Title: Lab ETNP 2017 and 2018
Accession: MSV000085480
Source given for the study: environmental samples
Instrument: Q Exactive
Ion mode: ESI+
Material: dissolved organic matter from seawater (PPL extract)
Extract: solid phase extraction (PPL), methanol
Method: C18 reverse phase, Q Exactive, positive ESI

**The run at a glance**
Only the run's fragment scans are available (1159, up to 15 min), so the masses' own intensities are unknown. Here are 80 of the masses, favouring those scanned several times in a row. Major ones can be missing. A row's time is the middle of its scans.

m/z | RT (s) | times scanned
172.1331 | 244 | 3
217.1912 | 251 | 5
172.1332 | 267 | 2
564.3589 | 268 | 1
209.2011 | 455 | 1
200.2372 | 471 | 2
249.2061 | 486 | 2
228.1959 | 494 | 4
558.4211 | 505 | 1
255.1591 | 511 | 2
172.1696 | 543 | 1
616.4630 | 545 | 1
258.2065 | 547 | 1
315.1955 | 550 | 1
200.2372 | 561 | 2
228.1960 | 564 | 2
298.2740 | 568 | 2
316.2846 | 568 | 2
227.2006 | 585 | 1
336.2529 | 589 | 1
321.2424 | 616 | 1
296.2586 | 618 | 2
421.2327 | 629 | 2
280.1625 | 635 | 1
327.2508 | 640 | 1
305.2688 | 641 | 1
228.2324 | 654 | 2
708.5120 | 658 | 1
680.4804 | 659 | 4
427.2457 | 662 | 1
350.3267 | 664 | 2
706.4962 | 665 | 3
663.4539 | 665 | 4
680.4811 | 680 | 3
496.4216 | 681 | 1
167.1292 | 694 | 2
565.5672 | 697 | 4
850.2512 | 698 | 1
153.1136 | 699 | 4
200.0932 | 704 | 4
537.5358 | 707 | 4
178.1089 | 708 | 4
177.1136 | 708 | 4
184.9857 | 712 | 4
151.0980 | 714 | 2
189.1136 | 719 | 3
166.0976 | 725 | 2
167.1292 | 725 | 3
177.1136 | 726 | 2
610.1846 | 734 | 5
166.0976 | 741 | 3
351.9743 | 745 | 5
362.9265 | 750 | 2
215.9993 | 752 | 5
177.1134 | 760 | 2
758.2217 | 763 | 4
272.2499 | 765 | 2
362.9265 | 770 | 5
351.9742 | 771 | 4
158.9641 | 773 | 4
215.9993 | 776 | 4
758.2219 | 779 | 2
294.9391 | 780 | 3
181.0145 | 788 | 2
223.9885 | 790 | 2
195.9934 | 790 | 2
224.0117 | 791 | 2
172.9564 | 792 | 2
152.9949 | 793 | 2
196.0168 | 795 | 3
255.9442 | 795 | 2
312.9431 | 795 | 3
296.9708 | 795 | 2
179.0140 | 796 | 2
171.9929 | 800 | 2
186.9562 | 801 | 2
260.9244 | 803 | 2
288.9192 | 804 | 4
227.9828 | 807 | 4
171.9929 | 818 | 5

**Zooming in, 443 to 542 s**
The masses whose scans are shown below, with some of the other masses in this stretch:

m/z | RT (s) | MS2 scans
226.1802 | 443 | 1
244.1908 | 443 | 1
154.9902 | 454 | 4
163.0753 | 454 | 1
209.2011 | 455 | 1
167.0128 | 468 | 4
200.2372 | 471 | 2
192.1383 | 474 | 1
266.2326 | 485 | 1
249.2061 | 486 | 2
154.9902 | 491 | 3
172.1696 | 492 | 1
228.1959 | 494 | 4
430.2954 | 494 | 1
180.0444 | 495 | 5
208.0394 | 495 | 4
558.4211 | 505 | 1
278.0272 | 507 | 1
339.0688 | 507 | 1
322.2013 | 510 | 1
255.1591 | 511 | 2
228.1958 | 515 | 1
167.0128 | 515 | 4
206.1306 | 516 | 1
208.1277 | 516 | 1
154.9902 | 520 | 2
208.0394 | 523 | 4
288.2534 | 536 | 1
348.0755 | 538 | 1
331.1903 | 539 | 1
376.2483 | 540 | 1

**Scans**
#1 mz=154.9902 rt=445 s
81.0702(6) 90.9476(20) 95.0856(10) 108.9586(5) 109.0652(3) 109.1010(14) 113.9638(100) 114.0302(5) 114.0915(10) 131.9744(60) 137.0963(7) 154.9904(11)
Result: Likely iron adduct ion: FeC4H7N2O+.

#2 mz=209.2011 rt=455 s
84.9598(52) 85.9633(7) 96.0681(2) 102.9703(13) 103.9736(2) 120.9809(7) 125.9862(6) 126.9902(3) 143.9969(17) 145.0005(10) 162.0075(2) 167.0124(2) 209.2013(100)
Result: Ion formula probably C13H25N2+. Another ion of the same compound would help confirm this.

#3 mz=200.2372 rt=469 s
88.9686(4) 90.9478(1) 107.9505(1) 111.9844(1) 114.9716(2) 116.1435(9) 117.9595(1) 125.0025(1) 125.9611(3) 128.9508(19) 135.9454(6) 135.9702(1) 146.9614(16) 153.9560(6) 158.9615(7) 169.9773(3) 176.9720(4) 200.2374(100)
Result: Ion formula probably C13H30N+. This spectrum alone may not be enough to confirm it.

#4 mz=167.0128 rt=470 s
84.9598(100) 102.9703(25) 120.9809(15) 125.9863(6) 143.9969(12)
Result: Reads as inorganic or metal-containing ion.

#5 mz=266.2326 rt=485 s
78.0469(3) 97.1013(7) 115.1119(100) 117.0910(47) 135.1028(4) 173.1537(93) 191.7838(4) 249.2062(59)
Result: Likely Tri(propylene glycol) butyl ether, CCCCOCC(C)OCC(C)OCC(C)O (C13H28O4, [M+NH4]+). Likely class: Organooxygen compounds.
Assigned peaks:
  249.2062 = C13H29O4+ loss of NH3
  173.1537 = C10H21O2+ (*C(C)COC(C)COCCCC)
  117.0910 = C6H13O2+ (*CC(C)OCC(C)O)
  115.1119 = C7H15O+ (*C(C)COCCCC)
  97.1013 = C7H13+
Ranked candidates for C13H28O4 [M+NH4]+:
  Tri(propylene glycol) butyl ether, CCCCOCC(C)OCC(C)OCC(C)O: 0.71
  3-[3-(3-butoxypropoxy)propoxy]propan-1-ol, CCCCOCCCOCCCOCCCO: 0.08
  something else: 0.21

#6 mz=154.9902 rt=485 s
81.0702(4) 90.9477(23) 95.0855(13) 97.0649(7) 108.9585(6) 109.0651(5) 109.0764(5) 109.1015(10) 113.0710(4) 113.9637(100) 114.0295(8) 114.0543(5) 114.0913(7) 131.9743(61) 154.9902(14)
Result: Likely iron adduct ion: FeC4H7N2O+.

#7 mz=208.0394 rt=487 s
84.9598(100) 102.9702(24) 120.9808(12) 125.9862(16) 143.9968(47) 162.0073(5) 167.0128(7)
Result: Likely calcium adduct ion: CaC7H10N3O2+.

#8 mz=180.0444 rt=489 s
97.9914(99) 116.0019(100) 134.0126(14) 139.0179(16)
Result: Likely calcium adduct ion: CaC6H10N3O+.

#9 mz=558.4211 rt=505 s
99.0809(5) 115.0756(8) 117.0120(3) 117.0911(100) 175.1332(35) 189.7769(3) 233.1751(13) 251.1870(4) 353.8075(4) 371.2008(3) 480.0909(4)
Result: Tentatively PPG (9), CC(O)COC(C)COC(C)COC(C)COC(C)COC(C)COC(C)COC(C)COC(C)CO (C27H56O10, [M+NH4]+).
Assigned peaks:
  233.1751 = C12H25O4+
  175.1332 = C9H19O3+
  117.0911 = C6H13O2+
  115.0756 = C6H11O2+
  99.0809 = C6H11O+
Ranked candidates for C27H56O10 [M+NH4]+:
  PPG (9), CC(O)COC(C)COC(C)COC(C)COC(C)COC(C)COC(C)COC(C)COC(C)CO: 0.66
  something else: 0.34

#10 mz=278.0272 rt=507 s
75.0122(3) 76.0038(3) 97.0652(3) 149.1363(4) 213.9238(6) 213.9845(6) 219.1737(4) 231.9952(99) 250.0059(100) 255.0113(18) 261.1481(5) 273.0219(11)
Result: Reads as metal adduct ion.

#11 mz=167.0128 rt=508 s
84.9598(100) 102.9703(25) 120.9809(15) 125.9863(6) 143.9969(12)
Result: Reads as inorganic or metal-containing ion.

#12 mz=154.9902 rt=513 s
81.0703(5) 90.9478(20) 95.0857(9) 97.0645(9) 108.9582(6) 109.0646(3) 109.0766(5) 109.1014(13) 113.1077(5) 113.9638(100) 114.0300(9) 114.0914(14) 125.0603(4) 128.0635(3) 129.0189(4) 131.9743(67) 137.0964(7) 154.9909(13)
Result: Likely iron adduct ion: FeC4H7N2O+.

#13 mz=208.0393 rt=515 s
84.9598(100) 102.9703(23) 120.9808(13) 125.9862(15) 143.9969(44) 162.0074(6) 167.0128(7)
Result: Likely calcium adduct ion: CaC7H10N3O2+.

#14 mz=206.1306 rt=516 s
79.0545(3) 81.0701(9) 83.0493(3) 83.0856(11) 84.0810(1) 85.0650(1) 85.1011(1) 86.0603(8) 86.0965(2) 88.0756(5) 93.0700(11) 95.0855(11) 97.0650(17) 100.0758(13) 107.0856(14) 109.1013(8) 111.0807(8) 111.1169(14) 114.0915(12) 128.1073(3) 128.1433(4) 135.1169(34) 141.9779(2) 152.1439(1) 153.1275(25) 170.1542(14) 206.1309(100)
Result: Ion formula probably C10H21ClNO+.
Assigned peaks:
  206.1309 = C10H21ClNO+ precursor
  170.1542 = C10H20NO+ loss of HCl
  128.1433 = C8H18N+ loss of C2H3ClO
  128.1073 = C7H14NO+ loss of C3H7Cl
  114.0915 = C6H12NO+ loss of C4H9Cl
  111.1169 = C8H15+ loss of C2H6ClNO
  111.0807 = C7H11O+
  109.1013 = C8H13+
  107.0856 = C8H11+
  100.0758 = C5H10NO+ loss of C5H11Cl
  97.0650 = C6H9O+
  95.0855 = C7H11+
  93.0700 = C7H9+
  88.0756 = C4H10NO+ loss of C6H11Cl
  86.0965 = C5H12N+ loss of C5H9ClO
  86.0603 = C4H8NO+ loss of C6H13Cl
  83.0856 = C6H11+ loss of C4H10ClNO
  83.0493 = C5H7O+
  81.0701 = C6H9+
  79.0545 = C6H7+

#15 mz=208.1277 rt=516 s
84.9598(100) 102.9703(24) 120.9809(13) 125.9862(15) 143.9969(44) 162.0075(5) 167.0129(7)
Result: Ion formula probably C10H21ClNO+. The selected precursor is its M+2 isotope peak.

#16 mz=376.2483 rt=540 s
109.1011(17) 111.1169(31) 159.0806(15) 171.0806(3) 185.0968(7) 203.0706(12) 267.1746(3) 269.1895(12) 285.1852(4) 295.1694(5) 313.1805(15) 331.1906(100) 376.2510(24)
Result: Composition C22H34NO4+; not identified further.
Assigned peaks:
  376.2510 = C22H34NO4+ precursor
  331.1906 = C20H27O4+ loss of C2H7N
  313.1805 = C20H25O3+
  295.1694 = C20H23O2+
  285.1852 = C19H25O2+ loss of C3H9NO2
  269.1895 = C19H25O+ loss of C3H9NO3
  203.0706 = C12H11O3+ loss of C10H23NO
  185.0968 = C13H13O+ loss of C9H21NO3
  159.0806 = C11H11O+
  111.1169 = C8H15+
  109.1011 = C8H13+

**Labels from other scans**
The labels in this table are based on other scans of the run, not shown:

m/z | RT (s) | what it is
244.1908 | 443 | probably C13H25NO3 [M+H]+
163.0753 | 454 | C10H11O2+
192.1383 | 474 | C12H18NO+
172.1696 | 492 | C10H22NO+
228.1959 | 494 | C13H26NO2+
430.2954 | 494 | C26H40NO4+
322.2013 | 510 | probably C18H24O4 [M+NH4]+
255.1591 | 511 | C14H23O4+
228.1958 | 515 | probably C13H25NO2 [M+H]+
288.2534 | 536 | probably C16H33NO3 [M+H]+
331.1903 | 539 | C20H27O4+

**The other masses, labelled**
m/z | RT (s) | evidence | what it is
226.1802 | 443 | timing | probably [M+H-H2O]+ of the molecule that gives 244.1908 (C13H25NO3)
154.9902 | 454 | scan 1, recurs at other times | probably an iron adduct ion (perhaps background, or a peak's tail)
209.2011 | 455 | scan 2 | tentatively C13H25N2+
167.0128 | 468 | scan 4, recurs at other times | probably an inorganic or metal-containing ion (perhaps background, or a peak's tail)
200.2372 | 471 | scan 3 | tentatively C13H30N+
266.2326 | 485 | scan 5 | likely Tri(propylene glycol) butyl ether, C13H28O4 [M+NH4]+, usually a lab contaminant
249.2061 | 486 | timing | probably [M+H]+ of the molecule that gives 266.2326 (likely Tri(propylene glycol) butyl ether), usually a lab contaminant
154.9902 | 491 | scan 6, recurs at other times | probably an iron adduct ion (perhaps background, or a peak's tail)
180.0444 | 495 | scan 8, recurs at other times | probably a calcium adduct ion (perhaps background, or a peak's tail)
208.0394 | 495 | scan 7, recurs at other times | probably a calcium adduct ion (perhaps background, or a peak's tail)
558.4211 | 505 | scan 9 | tentatively PPG (9), C27H56O10 [M+NH4]+, usually a lab contaminant
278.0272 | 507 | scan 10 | probably a metal adduct ion
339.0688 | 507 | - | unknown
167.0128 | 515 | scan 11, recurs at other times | probably an inorganic or metal-containing ion (perhaps background, or a peak's tail)
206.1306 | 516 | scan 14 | tentatively C10H21ClNO+
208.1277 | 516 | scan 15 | perhaps an isotope peak of C10H21ClNO+
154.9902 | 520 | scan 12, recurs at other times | probably an iron adduct ion (perhaps background, or a peak's tail)
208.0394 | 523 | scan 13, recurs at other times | probably a calcium adduct ion (perhaps background, or a peak's tail)
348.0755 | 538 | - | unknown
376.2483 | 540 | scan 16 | C22H34NO4+

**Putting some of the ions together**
- At 443 s, 2 masses probably come from one molecule, C13H25NO3: 244.1908 [M+H]+ and 226.1802 [M+H-H2O]+.
- At 485 s, 2 masses probably come from one molecule, likely Tri(propylene glycol) butyl ether (C13H28O4), usually a lab contaminant: 266.2326 [M+NH4]+ and 249.2061 [M+H]+.